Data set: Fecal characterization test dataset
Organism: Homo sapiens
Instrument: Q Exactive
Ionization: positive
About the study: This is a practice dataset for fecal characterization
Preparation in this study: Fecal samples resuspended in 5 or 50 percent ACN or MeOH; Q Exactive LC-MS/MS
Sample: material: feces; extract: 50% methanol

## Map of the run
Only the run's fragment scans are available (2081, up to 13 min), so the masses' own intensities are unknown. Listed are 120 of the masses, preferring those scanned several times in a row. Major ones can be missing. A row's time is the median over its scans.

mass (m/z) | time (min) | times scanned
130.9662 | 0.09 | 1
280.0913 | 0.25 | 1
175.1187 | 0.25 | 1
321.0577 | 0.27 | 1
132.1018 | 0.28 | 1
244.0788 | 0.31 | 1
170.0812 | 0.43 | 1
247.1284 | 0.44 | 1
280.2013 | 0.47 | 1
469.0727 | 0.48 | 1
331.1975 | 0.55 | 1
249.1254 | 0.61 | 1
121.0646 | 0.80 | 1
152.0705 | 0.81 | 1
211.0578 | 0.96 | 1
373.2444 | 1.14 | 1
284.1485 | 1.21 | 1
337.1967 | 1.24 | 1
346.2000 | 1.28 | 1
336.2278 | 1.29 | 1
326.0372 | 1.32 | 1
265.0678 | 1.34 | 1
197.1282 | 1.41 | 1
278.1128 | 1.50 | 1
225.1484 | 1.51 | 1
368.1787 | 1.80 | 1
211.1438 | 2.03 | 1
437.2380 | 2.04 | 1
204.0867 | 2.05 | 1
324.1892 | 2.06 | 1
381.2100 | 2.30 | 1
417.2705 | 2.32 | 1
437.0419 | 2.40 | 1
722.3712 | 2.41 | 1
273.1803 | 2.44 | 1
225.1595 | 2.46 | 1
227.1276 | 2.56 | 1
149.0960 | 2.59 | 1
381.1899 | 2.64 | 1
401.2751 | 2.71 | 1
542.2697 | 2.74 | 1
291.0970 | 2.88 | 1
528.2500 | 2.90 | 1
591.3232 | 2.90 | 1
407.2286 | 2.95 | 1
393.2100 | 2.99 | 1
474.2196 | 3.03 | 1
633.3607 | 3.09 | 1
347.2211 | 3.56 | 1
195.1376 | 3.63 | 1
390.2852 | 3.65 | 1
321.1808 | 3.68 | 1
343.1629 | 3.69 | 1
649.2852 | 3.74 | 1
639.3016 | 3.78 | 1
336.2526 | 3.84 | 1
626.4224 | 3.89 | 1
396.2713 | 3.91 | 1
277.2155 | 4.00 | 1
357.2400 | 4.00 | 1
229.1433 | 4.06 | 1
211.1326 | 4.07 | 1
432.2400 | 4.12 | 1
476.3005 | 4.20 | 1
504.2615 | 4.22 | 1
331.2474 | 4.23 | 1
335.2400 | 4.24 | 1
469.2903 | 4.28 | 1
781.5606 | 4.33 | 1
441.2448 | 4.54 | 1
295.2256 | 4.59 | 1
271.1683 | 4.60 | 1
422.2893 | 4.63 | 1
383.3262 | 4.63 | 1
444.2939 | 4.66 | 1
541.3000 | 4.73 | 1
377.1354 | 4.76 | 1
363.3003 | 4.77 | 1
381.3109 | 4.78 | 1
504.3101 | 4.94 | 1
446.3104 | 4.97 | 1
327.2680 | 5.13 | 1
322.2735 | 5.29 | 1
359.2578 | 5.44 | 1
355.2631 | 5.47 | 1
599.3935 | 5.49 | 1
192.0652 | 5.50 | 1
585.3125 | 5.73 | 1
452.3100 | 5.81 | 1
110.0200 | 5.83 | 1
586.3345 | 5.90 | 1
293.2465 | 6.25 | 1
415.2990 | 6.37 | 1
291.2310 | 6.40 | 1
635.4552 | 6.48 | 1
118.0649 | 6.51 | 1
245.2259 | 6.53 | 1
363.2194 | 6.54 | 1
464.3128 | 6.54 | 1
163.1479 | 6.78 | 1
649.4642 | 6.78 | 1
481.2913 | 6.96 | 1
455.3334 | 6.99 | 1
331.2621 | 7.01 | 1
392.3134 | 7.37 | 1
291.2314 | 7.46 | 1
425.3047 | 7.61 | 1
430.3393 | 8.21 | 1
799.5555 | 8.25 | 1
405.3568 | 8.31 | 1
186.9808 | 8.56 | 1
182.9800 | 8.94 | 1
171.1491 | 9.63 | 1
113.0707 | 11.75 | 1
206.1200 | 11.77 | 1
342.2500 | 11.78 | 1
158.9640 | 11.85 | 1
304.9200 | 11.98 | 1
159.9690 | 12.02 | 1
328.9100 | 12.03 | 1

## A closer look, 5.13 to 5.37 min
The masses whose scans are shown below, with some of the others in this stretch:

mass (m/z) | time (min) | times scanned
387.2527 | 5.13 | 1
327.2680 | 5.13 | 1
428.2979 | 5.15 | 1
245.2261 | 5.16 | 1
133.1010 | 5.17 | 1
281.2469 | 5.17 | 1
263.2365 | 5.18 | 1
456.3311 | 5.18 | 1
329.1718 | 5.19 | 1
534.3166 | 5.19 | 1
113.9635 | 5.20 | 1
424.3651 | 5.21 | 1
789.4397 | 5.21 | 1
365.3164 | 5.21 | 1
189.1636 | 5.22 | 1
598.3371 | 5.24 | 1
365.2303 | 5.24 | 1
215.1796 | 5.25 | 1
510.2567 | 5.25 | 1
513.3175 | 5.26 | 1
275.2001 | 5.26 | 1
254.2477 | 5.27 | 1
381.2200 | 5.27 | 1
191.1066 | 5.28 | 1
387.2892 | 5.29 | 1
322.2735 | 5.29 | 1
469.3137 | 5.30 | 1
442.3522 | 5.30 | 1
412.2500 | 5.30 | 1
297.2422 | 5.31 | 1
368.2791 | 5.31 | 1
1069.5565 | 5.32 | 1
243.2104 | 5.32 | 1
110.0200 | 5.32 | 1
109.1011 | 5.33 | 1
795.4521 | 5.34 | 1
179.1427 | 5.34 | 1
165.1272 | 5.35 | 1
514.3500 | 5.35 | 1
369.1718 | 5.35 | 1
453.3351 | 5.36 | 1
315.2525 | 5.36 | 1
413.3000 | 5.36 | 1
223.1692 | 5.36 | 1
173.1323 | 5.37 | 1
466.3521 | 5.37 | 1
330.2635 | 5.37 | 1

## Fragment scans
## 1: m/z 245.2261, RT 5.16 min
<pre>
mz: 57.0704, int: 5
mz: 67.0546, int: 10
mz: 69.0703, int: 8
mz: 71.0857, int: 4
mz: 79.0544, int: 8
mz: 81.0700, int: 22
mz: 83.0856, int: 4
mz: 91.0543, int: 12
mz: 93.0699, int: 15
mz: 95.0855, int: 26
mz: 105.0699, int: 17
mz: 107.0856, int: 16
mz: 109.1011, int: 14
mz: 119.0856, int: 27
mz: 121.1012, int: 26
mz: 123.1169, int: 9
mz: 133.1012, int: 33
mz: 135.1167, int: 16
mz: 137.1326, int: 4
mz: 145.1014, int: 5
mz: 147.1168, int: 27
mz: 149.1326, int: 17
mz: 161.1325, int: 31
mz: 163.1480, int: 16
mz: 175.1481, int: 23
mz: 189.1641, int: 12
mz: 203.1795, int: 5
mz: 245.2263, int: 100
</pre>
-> Composition C18H29+; not identified further.
Fragment ions:
- m/z 245.2263 C18H29+ (precursor)
- m/z 203.1795 C15H23+
- m/z 189.1641 C14H21+
- m/z 175.1481 C13H19+
- m/z 163.1480 C12H19+
- m/z 161.1325 C12H17+
- m/z 149.1326 C11H17+
- m/z 147.1168 C11H15+
- m/z 145.1014 C11H13+
- m/z 137.1326 C10H17+
- m/z 135.1167 C10H15+
- m/z 133.1012 C10H13+
- m/z 123.1169 C9H15+
- m/z 121.1012 C9H13+
- m/z 119.0856 C9H11+
- m/z 109.1011 C8H13+
- m/z 107.0856 C8H11+
- m/z 105.0699 C8H9+
- m/z 95.0855 C7H11+
- m/z 93.0699 C7H9+
- m/z 91.0543 C7H7+
- m/z 83.0856 C6H11+
- m/z 81.0700 C6H9+
- m/z 79.0544 C6H7+
- m/z 71.0857 C5H11+
- m/z 69.0703 C5H9+
- m/z 67.0546 C5H7+
- m/z 57.0704 C4H9+

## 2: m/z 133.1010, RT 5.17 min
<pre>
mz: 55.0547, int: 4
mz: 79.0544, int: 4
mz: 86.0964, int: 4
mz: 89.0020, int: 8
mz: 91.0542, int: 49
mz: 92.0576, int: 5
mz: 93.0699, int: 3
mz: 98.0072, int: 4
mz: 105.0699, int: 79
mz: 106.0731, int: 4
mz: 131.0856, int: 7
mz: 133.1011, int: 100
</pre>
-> Composition C10H13+; not identified further.
Fragment ions:
- m/z 133.1011 C10H13+ (precursor)
- m/z 105.0699 C8H9+
- m/z 91.0542 C7H7+
- m/z 79.0544 C6H7+
- m/z 55.0547 C4H7+

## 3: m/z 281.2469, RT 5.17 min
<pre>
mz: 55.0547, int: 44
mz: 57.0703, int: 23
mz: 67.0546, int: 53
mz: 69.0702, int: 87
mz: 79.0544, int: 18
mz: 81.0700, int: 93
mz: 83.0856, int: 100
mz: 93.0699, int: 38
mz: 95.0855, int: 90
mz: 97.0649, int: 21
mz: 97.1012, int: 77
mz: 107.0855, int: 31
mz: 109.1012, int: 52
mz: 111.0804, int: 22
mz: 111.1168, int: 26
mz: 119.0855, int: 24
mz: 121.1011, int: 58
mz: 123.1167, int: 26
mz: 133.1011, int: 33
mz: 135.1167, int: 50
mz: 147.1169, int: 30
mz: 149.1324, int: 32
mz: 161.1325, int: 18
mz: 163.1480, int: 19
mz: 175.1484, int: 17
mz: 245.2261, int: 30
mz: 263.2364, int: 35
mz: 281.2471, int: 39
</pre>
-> Composition C18H33O2+; not identified further.
Fragment ions:
- m/z 281.2471 C18H33O2+ (precursor)
- m/z 263.2364 C18H31O+
- m/z 245.2261 C18H29+
- m/z 163.1480 C12H19+
- m/z 149.1324 C11H17+
- m/z 147.1169 C11H15+
- m/z 135.1167 C10H15+
- m/z 133.1011 C10H13+
- m/z 123.1167 C9H15+
- m/z 121.1011 C9H13+
- m/z 119.0855 C9H11+
- m/z 111.1168 C8H15+
- m/z 111.0804 C7H11O+
- m/z 109.1012 C8H13+
- m/z 107.0855 C8H11+
- m/z 97.1012 C7H13+
- m/z 97.0649 C6H9O+
- m/z 95.0855 C7H11+
- m/z 93.0699 C7H9+
- m/z 83.0856 C6H11+
- m/z 81.0700 C6H9+
- m/z 79.0544 C6H7+
- m/z 69.0702 C5H9+
- m/z 67.0546 C5H7+
- m/z 57.0703 C4H9+
- m/z 55.0547 C4H7+

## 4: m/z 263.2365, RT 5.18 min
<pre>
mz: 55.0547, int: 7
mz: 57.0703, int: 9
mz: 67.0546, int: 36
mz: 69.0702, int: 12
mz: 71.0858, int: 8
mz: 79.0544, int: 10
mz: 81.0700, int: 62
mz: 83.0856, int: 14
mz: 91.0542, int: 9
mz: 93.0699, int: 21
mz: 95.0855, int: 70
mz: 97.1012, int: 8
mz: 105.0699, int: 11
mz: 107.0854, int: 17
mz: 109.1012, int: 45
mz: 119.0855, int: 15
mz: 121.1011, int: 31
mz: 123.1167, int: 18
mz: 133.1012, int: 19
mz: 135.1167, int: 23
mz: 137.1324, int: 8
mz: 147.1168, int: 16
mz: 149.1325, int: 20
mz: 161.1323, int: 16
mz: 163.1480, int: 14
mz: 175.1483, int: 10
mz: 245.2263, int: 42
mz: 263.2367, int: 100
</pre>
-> Composition C18H31O+; not identified further.
Fragment ions:
- m/z 263.2367 C18H31O+ (precursor)
- m/z 245.2263 C18H29+
- m/z 175.1483 C13H19+
- m/z 163.1480 C12H19+
- m/z 161.1323 C12H17+
- m/z 149.1325 C11H17+
- m/z 147.1168 C11H15+
- m/z 137.1324 C10H17+
- m/z 135.1167 C10H15+
- m/z 133.1012 C10H13+
- m/z 123.1167 C9H15+
- m/z 121.1011 C9H13+
- m/z 119.0855 C9H11+
- m/z 109.1012 C8H13+
- m/z 107.0854 C8H11+
- m/z 105.0699 C8H9+
- m/z 97.1012 C7H13+
- m/z 95.0855 C7H11+
- m/z 93.0699 C7H9+
- m/z 91.0542 C7H7+
- m/z 83.0856 C6H11+
- m/z 81.0700 C6H9+
- m/z 79.0544 C6H7+
- m/z 71.0858 C5H11+
- m/z 69.0702 C5H9+
- m/z 67.0546 C5H7+
- m/z 57.0703 C4H9+
- m/z 55.0547 C4H7+

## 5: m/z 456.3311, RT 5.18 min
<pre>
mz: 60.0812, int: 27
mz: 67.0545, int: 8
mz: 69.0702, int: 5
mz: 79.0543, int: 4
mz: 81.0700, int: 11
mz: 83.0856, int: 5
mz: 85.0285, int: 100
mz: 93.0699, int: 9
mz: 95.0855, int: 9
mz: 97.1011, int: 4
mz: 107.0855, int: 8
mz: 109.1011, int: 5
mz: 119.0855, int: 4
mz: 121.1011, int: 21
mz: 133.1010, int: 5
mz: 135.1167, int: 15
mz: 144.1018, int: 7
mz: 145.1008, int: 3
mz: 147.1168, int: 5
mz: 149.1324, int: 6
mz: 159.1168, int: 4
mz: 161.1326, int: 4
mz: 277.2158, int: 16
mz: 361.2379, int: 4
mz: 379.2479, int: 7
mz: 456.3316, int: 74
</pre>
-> Level 3: CAR 18:2;O2 | C25H45NO6 | [M+H]+. The places of the oxygens and of any double bond are not determined.
Fragment ions:
- m/z 456.3316 C25H46NO6+ (precursor)
- m/z 379.2479 C22H35O5+
- m/z 361.2379 C22H33O4+
- m/z 277.2158 C18H29O2+
- m/z 149.1324 C11H17+
- m/z 147.1168 C11H15+
- m/z 144.1018 C7H14NO2+
- m/z 135.1167 C10H15+
- m/z 133.1010 C10H13+
- m/z 121.1011 C9H13+
- m/z 109.1011 C8H13+
- m/z 107.0855 C8H11+
- m/z 95.0855 C7H11+
- m/z 93.0699 C7H9+
- m/z 85.0285 C4H5O2+
- m/z 83.0856 C6H11+
- m/z 81.0700 C6H9+
- m/z 79.0543 C6H7+
- m/z 69.0702 C5H9+
- m/z 67.0545 C5H7+
- m/z 60.0812 C3H10N+

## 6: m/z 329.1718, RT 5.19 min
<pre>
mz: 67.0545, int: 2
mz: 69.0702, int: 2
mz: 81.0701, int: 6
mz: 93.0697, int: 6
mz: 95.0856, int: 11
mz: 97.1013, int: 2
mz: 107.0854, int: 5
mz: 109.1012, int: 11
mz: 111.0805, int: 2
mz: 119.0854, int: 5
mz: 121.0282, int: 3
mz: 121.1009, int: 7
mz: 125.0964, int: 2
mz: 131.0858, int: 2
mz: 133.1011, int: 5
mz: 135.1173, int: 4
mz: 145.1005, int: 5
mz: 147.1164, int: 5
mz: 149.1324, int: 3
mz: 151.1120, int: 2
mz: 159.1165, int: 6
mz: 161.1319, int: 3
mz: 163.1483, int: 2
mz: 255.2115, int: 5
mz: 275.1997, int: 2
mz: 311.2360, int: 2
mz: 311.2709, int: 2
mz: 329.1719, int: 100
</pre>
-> Tentative composition C18H26NaO4+.
Fragment ions:
- m/z 329.1719 C18H26NaO4+ (precursor)
- m/z 163.1483 C12H19+
- m/z 161.1319 C12H17+
- m/z 159.1165 C12H15+
- m/z 151.1120 C10H15O+
- m/z 149.1324 C11H17+
- m/z 147.1164 C11H15+
- m/z 145.1005 C11H13+
- m/z 135.1173 C10H15+
- m/z 133.1011 C10H13+
- m/z 131.0858 C10H11+
- m/z 125.0964 C8H13O+
- m/z 121.1009 C9H13+
- m/z 121.0282 C7H5O2+
- m/z 119.0854 C9H11+
- m/z 111.0805 C7H11O+
- m/z 109.1012 C8H13+
- m/z 107.0854 C8H11+
- m/z 97.1013 C7H13+
- m/z 95.0856 C7H11+
- m/z 93.0697 C7H9+
- m/z 81.0701 C6H9+
- m/z 69.0702 C5H9+
- m/z 67.0545 C5H7+

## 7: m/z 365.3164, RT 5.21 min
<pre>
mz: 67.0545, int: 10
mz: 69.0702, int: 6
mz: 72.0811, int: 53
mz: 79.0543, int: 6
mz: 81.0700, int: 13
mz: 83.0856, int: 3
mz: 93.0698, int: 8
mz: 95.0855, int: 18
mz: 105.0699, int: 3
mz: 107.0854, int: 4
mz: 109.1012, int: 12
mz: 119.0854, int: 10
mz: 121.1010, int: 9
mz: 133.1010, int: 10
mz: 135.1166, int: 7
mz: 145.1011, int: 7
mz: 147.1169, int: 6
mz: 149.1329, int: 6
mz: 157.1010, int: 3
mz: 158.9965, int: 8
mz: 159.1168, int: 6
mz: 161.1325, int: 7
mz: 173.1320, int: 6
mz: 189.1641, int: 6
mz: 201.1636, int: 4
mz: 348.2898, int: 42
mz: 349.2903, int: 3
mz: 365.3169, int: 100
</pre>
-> A weak lead: FA 18:3;O amide of putrescine, C22H40N2O2, [M+H]+.
Fragment ions:
- m/z 365.3169 C22H41N2O2+ (precursor)
- m/z 348.2898 C22H38NO2+
- m/z 189.1641 C14H21+
- m/z 173.1320 C13H17+
- m/z 161.1325 C12H17+
- m/z 159.1168 C12H15+
- m/z 157.1010 C12H13+
- m/z 149.1329 C11H17+
- m/z 147.1169 C11H15+
- m/z 145.1011 C11H13+
- m/z 135.1166 C10H15+
- m/z 133.1010 C10H13+
- m/z 121.1010 C9H13+
- m/z 119.0854 C9H11+
- m/z 109.1012 C8H13+
- m/z 107.0854 C8H11+
- m/z 105.0699 C8H9+
- m/z 95.0855 C7H11+
- m/z 93.0698 C7H9+
- m/z 83.0856 C6H11+
- m/z 81.0700 C6H9+
- m/z 79.0543 C6H7+
- m/z 72.0811 C4H10N+
- m/z 69.0702 C5H9+
- m/z 67.0545 C5H7+

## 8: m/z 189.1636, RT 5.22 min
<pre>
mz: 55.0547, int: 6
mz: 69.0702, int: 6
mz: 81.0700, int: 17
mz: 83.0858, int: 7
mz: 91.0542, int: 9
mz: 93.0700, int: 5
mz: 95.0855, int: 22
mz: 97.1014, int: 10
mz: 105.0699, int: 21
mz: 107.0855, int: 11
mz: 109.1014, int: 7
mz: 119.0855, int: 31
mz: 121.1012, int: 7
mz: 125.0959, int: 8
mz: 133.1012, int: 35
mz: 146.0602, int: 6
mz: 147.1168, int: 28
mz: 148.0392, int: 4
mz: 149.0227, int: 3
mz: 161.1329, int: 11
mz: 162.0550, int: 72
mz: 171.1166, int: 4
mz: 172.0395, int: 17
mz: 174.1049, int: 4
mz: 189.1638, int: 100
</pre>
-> Composition C14H21+; not identified further.
Fragment ions:
- m/z 189.1638 C14H21+ (precursor)
- m/z 161.1329 C12H17+
- m/z 147.1168 C11H15+
- m/z 133.1012 C10H13+
- m/z 121.1012 C9H13+
- m/z 119.0855 C9H11+
- m/z 109.1014 C8H13+
- m/z 107.0855 C8H11+
- m/z 105.0699 C8H9+
- m/z 97.1014 C7H13+
- m/z 95.0855 C7H11+
- m/z 93.0700 C7H9+
- m/z 91.0542 C7H7+
- m/z 83.0858 C6H11+
- m/z 81.0700 C6H9+
- m/z 69.0702 C5H9+
- m/z 55.0547 C4H7+
Chance of each structure for C14H22O [M+H-H2O]+:
- C=C(C)C1CCC2(C)CCC(O)C=C2C1, p=6%
- CC1(O)CCC2C=CCC3C(C21)C3(C)C (in silico), p=3%
- CC1=CC2(C=CC(C)O2)C(C(C)C)CC1, p=3%
- not listed, p=88%

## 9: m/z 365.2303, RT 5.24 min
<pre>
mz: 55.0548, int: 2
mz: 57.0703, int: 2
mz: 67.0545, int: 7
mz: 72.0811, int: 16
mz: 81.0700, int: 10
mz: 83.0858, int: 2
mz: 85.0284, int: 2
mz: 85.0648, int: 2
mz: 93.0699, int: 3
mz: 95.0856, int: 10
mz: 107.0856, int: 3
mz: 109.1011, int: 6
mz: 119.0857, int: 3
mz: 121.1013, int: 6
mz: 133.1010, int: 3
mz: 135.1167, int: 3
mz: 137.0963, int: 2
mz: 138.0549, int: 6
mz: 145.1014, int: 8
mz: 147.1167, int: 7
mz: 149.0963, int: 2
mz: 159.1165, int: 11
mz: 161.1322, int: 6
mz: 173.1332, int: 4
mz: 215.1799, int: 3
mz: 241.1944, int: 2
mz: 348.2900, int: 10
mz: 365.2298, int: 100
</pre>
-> Low-mass fragments fit 161.1322 C12H17+, 159.1165 C12H15+, 149.0963 C10H13O+, 147.1167 C11H15+, 145.1014 C11H13+, 138.0549 C7H8NO2+, 137.0963 C9H13O+, 135.1167 C10H15+, 133.1010 C10H13+, 121.1013 C9H13+, 119.0857 C9H11+, 109.1011 C8H13+, 107.0856 C8H11+, 95.0856 C7H11+, 93.0699 C7H9+, 85.0648 C5H9O+, 85.0284 C4H5O2+, 83.0858 C6H11+, 81.0700 C6H9+, 72.0811 C4H10N+, 67.0545 C5H7+, 57.0703 C4H9+, 55.0548 C4H7+.

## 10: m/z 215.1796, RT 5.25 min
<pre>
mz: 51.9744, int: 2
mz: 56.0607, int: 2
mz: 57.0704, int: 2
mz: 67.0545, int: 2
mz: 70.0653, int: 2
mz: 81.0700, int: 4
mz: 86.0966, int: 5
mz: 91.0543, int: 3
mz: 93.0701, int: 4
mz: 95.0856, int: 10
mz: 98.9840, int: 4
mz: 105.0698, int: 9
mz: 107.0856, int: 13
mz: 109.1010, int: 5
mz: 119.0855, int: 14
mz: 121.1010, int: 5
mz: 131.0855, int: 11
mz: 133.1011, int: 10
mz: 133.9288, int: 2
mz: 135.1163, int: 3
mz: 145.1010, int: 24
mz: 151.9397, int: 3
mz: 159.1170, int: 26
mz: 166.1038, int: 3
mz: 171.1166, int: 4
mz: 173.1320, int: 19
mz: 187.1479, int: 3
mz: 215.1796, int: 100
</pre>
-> Mass differences fit C2H4 to 187.1479, C3H6 to 173.1320, C4H8 to 159.1170. Low-mass fragments fit 173.1320 C13H17+, 171.1166 C13H15+, 159.1170 C12H15+, 145.1010 C11H13+, 135.1163 C10H15+, 133.1011 C10H13+, 131.0855 C10H11+, 121.1010 C9H13+, 119.0855 C9H11+, 109.1010 C8H13+, 107.0856 C8H11+, 105.0698 C8H9+, 95.0856 C7H11+, 93.0701 C7H9+, 91.0543 C7H7+, 81.0700 C6H9+, 67.0545 C5H7+, 57.0704 C4H9+.

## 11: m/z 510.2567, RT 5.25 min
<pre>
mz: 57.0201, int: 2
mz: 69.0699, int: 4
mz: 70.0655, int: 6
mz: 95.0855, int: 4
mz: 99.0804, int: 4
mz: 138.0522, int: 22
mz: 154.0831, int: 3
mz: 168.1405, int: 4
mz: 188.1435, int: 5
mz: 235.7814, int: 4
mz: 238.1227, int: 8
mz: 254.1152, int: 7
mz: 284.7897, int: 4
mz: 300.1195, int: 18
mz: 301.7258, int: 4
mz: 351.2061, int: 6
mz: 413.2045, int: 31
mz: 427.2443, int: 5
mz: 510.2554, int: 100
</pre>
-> Ion C26H37N3NaO6+, likely [M+Na]+ of C26H37N3O6; structure open. A better scan would help confirm this.
Fragment ions:
- m/z 510.2554 C26H37N3NaO6+ (precursor)
- m/z 427.2443 C24H36NaO5+
- m/z 413.2045 C21H30N2NaO5+
- m/z 351.2061 C22H27N2O2+
- m/z 254.1152 C14H17NNaO2+
- m/z 238.1227 C16H16NO+
- m/z 188.1435 C13H18N+
- m/z 138.0522 C5H9NNaO2+
- m/z 99.0804 C6H11O+
- m/z 95.0855 C7H11+
- m/z 70.0655 C4H8N+
- m/z 69.0699 C5H9+

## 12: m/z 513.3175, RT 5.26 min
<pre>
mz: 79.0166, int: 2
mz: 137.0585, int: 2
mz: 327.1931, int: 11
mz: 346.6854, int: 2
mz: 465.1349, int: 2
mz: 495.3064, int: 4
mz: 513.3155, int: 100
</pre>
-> Tentative composition C29H46NaO6+.
Fragment ions:
- m/z 513.3155 C29H46NaO6+ (precursor)
- m/z 495.3064 C29H44NaO5+
- m/z 327.1931 C19H28NaO3+

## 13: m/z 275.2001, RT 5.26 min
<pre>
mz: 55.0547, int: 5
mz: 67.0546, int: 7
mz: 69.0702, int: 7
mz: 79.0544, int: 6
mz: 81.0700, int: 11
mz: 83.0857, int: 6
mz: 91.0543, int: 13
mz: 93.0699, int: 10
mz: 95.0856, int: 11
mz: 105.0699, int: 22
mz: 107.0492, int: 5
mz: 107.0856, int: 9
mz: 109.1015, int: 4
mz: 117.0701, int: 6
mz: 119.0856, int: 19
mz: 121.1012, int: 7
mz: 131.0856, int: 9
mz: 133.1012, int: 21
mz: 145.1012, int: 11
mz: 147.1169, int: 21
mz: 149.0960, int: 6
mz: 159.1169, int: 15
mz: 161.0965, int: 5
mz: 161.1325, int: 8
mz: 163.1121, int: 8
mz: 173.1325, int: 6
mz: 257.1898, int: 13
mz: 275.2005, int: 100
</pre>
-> Composition C18H27O2+; not identified further.
Fragment ions:
- m/z 275.2005 C18H27O2+ (precursor)
- m/z 257.1898 C18H25O+
- m/z 173.1325 C13H17+
- m/z 163.1121 C11H15O+
- m/z 161.1325 C12H17+
- m/z 161.0965 C11H13O+
- m/z 159.1169 C12H15+
- m/z 149.0960 C10H13O+
- m/z 147.1169 C11H15+
- m/z 145.1012 C11H13+
- m/z 133.1012 C10H13+
- m/z 131.0856 C10H11+
- m/z 121.1012 C9H13+
- m/z 119.0856 C9H11+
- m/z 117.0701 C9H9+
- m/z 109.1015 C8H13+
- m/z 107.0856 C8H11+
- m/z 107.0492 C7H7O+
- m/z 105.0699 C8H9+
- m/z 95.0856 C7H11+
- m/z 93.0699 C7H9+
- m/z 91.0543 C7H7+
- m/z 83.0857 C6H11+
- m/z 81.0700 C6H9+
- m/z 79.0544 C6H7+
- m/z 69.0702 C5H9+
- m/z 67.0546 C5H7+
- m/z 55.0547 C4H7+

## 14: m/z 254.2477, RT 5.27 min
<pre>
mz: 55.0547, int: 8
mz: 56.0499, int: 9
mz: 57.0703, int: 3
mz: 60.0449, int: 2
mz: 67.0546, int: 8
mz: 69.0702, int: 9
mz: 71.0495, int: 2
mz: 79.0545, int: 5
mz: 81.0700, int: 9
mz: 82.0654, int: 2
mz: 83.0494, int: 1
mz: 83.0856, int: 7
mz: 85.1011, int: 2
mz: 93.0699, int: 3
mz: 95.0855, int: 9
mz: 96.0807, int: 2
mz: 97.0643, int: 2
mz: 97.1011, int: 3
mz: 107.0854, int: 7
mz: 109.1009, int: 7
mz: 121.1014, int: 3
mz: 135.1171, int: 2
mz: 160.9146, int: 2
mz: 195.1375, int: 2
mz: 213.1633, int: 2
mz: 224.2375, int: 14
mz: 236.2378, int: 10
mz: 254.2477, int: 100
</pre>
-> Composition C16H32NO+; not identified further.
Fragment ions:
- m/z 254.2477 C16H32NO+ (precursor)
- m/z 236.2378 C16H30N+
- m/z 224.2375 C15H30N+
- m/z 135.1171 C10H15+
- m/z 121.1014 C9H13+
- m/z 109.1009 C8H13+
- m/z 107.0854 C8H11+
- m/z 97.1011 C7H13+
- m/z 97.0643 C6H9O+
- m/z 96.0807 C6H10N+
- m/z 95.0855 C7H11+
- m/z 93.0699 C7H9+
- m/z 85.1011 C6H13+
- m/z 83.0856 C6H11+
- m/z 83.0494 C5H7O+
- m/z 82.0654 C5H8N+
- m/z 81.0700 C6H9+
- m/z 79.0545 C6H7+
- m/z 71.0495 C4H7O+
- m/z 69.0702 C5H9+
- m/z 67.0546 C5H7+
- m/z 60.0449 C2H6NO+
- m/z 57.0703 C4H9+
- m/z 56.0499 C3H6N+
- m/z 55.0547 C4H7+

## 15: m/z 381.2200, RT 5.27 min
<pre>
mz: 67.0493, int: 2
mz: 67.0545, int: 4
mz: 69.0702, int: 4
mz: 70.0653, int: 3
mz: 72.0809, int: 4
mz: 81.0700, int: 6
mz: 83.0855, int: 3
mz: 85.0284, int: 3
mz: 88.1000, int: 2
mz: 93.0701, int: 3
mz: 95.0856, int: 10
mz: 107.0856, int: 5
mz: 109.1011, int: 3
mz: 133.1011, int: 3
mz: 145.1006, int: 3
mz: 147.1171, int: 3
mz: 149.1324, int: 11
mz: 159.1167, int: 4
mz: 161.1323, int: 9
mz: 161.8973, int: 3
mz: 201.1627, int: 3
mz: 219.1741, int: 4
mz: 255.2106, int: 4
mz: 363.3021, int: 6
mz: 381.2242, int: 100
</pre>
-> Formula candidates: C20H33N2O3S+ 0.51. Top candidate: [M+H]+ of C20H32N2O3S. Assuming C20H33N2O3S+: fragments: 255.2106 C19H27+, 219.1741 C15H23O+, 201.1627 C15H21+, 161.1323 C12H17+, 159.1167 C12H15+, 149.1324 C11H17+, 147.1171 C11H15+, 145.1006 C11H13+, 133.1011 C10H13+, 109.1011 C8H13+, 107.0856 C8H11+, 95.0856 C7H11+, 93.0701 C7H9+, 85.0284 C4H5O2+, 83.0855 C6H11+, 81.0700 C6H9+, 72.0809 C4H10N+, 70.0653 C4H8N+, 69.0702 C5H9+, 67.0545 C5H7+.

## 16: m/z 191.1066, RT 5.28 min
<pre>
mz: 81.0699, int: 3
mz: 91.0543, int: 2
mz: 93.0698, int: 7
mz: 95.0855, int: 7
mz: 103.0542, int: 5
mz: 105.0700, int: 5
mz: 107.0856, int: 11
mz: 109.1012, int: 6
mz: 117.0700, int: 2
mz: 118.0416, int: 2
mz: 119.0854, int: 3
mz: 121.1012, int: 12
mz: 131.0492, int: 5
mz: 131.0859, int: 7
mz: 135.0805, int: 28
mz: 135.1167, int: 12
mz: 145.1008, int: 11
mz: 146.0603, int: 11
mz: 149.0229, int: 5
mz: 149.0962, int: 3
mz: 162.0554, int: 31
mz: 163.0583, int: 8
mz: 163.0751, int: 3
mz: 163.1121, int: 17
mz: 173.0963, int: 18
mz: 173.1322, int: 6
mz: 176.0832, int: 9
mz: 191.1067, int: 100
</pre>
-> Composition C12H15O2+; not identified further.
Fragment ions:
- m/z 191.1067 C12H15O2+ (precursor)
- m/z 176.0832 C11H12O2+•
- m/z 173.0963 C12H13O+
- m/z 163.1121 C11H15O+
- m/z 163.0751 C10H11O2+
- m/z 149.0962 C10H13O+
- m/z 145.1008 C11H13+
- m/z 135.1167 C10H15+
- m/z 135.0805 C9H11O+
- m/z 131.0859 C10H11+
- m/z 131.0492 C9H7O+
- m/z 121.1012 C9H13+
- m/z 119.0854 C9H11+
- m/z 117.0700 C9H9+
- m/z 109.1012 C8H13+
- m/z 107.0856 C8H11+
- m/z 105.0700 C8H9+
- m/z 103.0542 C8H7+
- m/z 95.0855 C7H11+
- m/z 93.0698 C7H9+
- m/z 91.0543 C7H7+
- m/z 81.0699 C6H9+

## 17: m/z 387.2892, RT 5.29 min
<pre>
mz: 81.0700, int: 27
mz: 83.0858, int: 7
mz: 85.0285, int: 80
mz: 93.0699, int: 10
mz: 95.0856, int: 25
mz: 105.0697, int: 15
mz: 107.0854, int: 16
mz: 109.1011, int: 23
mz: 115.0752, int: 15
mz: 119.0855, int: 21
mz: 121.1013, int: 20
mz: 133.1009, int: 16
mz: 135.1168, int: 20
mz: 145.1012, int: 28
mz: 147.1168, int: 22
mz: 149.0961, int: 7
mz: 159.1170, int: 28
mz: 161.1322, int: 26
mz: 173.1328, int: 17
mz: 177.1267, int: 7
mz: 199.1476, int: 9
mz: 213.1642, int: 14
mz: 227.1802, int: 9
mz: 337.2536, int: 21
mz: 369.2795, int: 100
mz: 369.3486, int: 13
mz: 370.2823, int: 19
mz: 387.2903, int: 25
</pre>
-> [M+H-2H2O]+ of C25H42O5; probably COC(=O)CCC(C)C1CCC2C3C(O)C(O)C4CC(O)CCC4(C)C3CCC12C or a near isomer.
Fragment ions:
- m/z 387.2903 C25H39O3+ (precursor)
- m/z 369.2795 C25H37O2+
- m/z 337.2536 C24H33O+
- m/z 227.1802 C17H23+
- m/z 213.1642 C16H21+
- m/z 199.1476 C15H19+
- m/z 177.1267 C12H17O+
- m/z 173.1328 C13H17+
- m/z 161.1322 C12H17+
- m/z 159.1170 C12H15+
- m/z 149.0961 C10H13O+
- m/z 147.1168 C11H15+
- m/z 145.1012 C11H13+
- m/z 135.1168 C10H15+
- m/z 133.1009 C10H13+
- m/z 121.1013 C9H13+
- m/z 119.0855 C9H11+
- m/z 115.0752 C6H11O2+
- m/z 109.1011 C8H13+
- m/z 107.0854 C8H11+
- m/z 105.0697 C8H9+
- m/z 95.0856 C7H11+
- m/z 93.0699 C7H9+
- m/z 85.0285 C4H5O2+
- m/z 83.0858 C6H11+
- m/z 81.0700 C6H9+
Chance of each structure:
- COC(=O)CCC(C)C1CCC2C3C(O)C(O)C4CC(O)CCC4(C)C3CCC12C as [M+H-2H2O]+, p=11%
- COC(=O)CCC(C)C1CCC2C3C(O)CC4(O)CC(O)CCC4(C)C3CCC12C as [M+H-2H2O]+, p=8%
- COC(=O)CCC(C)C1CCC2C3CC(=O)C4CC(O)CCC4(C)C3CCC12C as [M+H-H2O]+, p=4%
- not listed, p=77%

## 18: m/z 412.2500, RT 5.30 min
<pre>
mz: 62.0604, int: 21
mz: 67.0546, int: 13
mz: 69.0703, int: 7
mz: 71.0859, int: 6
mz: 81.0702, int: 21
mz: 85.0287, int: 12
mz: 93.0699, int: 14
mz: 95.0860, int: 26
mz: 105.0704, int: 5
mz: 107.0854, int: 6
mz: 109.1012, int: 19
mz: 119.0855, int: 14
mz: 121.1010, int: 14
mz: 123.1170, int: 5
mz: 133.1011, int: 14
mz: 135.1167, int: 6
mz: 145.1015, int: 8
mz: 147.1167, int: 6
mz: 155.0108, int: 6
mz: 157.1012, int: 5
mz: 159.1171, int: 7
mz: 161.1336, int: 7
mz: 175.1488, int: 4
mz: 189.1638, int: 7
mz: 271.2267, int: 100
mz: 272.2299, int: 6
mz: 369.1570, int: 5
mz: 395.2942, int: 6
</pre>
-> Formula candidates: C22H38NO4S+ 0.34. Low-mass fragments fit 159.1171 C12H15+, 157.1012 C12H13+, 147.1167 C11H15+, 145.1015 C11H13+, 135.1167 C10H15+, 133.1011 C10H13+, 121.1010 C9H13+, 119.0855 C9H11+, 109.1012 C8H13+, 107.0854 C8H11+, 95.0860 C7H11+, 93.0699 C7H9+, 85.0287 C4H5O2+, 81.0702 C6H9+, 71.0859 C5H11+, 69.0703 C5H9+, 67.0546 C5H7+, 62.0604 C2H8NO+.

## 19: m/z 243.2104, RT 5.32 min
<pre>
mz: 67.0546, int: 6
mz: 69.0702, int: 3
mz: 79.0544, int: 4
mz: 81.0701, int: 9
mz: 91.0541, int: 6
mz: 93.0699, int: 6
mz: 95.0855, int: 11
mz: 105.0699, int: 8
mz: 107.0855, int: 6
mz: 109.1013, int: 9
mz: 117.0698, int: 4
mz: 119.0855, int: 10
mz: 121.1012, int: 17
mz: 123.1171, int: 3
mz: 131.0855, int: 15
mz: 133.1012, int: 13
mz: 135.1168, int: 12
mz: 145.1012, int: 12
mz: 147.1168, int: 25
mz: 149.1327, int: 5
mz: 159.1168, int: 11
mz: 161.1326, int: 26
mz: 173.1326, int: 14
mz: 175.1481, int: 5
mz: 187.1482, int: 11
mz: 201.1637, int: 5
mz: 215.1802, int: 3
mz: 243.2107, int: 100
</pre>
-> Composition C18H27+; not identified further.
Fragment ions:
- m/z 243.2107 C18H27+ (precursor)
- m/z 215.1802 C16H23+
- m/z 201.1637 C15H21+
- m/z 187.1482 C14H19+
- m/z 175.1481 C13H19+
- m/z 173.1326 C13H17+
- m/z 161.1326 C12H17+
- m/z 159.1168 C12H15+
- m/z 149.1327 C11H17+
- m/z 147.1168 C11H15+
- m/z 145.1012 C11H13+
- m/z 135.1168 C10H15+
- m/z 133.1012 C10H13+
- m/z 131.0855 C10H11+
- m/z 123.1171 C9H15+
- m/z 121.1012 C9H13+
- m/z 119.0855 C9H11+
- m/z 117.0698 C9H9+
- m/z 109.1013 C8H13+
- m/z 107.0855 C8H11+
- m/z 105.0699 C8H9+
- m/z 95.0855 C7H11+
- m/z 93.0699 C7H9+
- m/z 91.0541 C7H7+
- m/z 81.0701 C6H9+
- m/z 79.0544 C6H7+
- m/z 69.0702 C5H9+
- m/z 67.0546 C5H7+

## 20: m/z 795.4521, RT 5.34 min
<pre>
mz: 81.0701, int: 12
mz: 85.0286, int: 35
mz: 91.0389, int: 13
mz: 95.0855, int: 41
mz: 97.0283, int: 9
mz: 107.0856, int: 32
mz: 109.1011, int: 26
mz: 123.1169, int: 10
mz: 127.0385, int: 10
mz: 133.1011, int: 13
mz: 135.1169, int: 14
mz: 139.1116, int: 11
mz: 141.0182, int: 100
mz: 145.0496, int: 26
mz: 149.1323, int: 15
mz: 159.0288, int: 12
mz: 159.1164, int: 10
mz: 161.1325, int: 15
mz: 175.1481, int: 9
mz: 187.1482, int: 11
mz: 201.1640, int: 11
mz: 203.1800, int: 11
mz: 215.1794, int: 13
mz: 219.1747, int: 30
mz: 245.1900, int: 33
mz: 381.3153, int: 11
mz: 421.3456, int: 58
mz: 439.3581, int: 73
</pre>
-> Ion C42H67O14+, likely [M+H]+ of C42H66O14; structure open. Class: Prenol lipids.
Fragment ions:
- m/z 439.3581 C30H47O2+
- m/z 421.3456 C30H45O+
- m/z 381.3153 C27H41O+
- m/z 245.1900 C17H25O+
- m/z 219.1747 C15H23O+
- m/z 215.1794 C16H23+
- m/z 203.1800 C15H23+
- m/z 201.1640 C15H21+
- m/z 187.1482 C14H19+
- m/z 175.1481 C13H19+
- m/z 161.1325 C12H17+
- m/z 159.1164 C12H15+
- m/z 159.0288 C6H7O5+
- m/z 149.1323 C11H17+
- m/z 145.0496 C6H9O4+
- m/z 141.0182 C6H5O4+
- m/z 139.1116 C9H15O+
- m/z 135.1169 C10H15+
- m/z 133.1011 C10H13+
- m/z 127.0385 C6H7O3+
- m/z 123.1169 C9H15+
- m/z 109.1011 C8H13+
- m/z 107.0856 C8H11+
- m/z 97.0283 C5H5O2+
- m/z 95.0855 C7H11+
- m/z 91.0389 C3H7O3+
- m/z 85.0286 C4H5O2+
- m/z 81.0701 C6H9+
Chance of each structure for C42H66O14 [M+H]+:
- CC1(C)CC(=O)C2(C)CCC3(C)C(=CCC4C5(C)CCC(OC6OC(C(=O)O)C(O)C(O)C6OC6OC(CO)C(O)C(O)C6O)C(C)(CO)C5CCC43C)C2C1, p=14%
- not listed, p=86%

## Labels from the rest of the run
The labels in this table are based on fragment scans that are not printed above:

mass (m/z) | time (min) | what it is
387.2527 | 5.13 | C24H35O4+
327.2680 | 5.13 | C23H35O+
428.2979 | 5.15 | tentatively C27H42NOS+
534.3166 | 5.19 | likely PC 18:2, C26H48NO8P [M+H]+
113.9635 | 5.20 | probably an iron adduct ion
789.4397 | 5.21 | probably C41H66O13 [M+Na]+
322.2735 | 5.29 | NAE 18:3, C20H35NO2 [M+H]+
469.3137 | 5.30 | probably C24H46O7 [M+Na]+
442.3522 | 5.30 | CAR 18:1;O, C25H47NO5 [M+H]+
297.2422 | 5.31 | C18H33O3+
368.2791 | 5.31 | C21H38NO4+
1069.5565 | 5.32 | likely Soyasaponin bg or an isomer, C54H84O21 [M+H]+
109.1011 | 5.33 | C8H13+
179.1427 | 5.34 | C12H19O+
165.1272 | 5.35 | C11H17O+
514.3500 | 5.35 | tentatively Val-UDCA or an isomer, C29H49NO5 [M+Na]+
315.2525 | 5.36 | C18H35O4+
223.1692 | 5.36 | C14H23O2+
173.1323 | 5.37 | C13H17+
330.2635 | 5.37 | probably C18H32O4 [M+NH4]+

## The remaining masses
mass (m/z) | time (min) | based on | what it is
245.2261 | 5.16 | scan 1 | C18H29+
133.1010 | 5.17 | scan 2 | C10H13+
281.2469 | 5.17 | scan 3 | C18H33O2+
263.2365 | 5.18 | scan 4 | C18H31O+
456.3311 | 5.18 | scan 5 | CAR 18:2;O2, C25H45NO6 [M+H]+
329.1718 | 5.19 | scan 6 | tentatively C18H26NaO4+
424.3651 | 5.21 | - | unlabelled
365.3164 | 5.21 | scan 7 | tentatively FA 18:3;O amide of putrescine, C22H40N2O2 [M+H]+
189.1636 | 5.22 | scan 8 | C14H21+
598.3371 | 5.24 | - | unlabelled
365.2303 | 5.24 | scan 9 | unlabelled
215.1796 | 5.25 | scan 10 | unlabelled
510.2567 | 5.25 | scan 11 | probably C26H37N3O6 [M+Na]+
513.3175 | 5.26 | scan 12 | tentatively C29H46NaO6+
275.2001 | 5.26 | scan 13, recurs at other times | C18H27O2+ (perhaps background, or a peak's tail)
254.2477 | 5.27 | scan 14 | C16H32NO+
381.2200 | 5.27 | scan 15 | unlabelled
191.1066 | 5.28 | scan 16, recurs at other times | C12H15O2+ (perhaps background, or a peak's tail)
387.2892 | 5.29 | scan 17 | likely COC(=O)CCC(C)C1CCC2C3C(O)C(O)C4CC(O)CCC4(C)C3CCC12C or an isomer, C25H42O5 [M+H-2H2O]+
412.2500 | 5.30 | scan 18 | unlabelled
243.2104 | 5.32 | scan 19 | C18H27+
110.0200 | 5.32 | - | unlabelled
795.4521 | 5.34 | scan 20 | probably C42H66O14 [M+H]+
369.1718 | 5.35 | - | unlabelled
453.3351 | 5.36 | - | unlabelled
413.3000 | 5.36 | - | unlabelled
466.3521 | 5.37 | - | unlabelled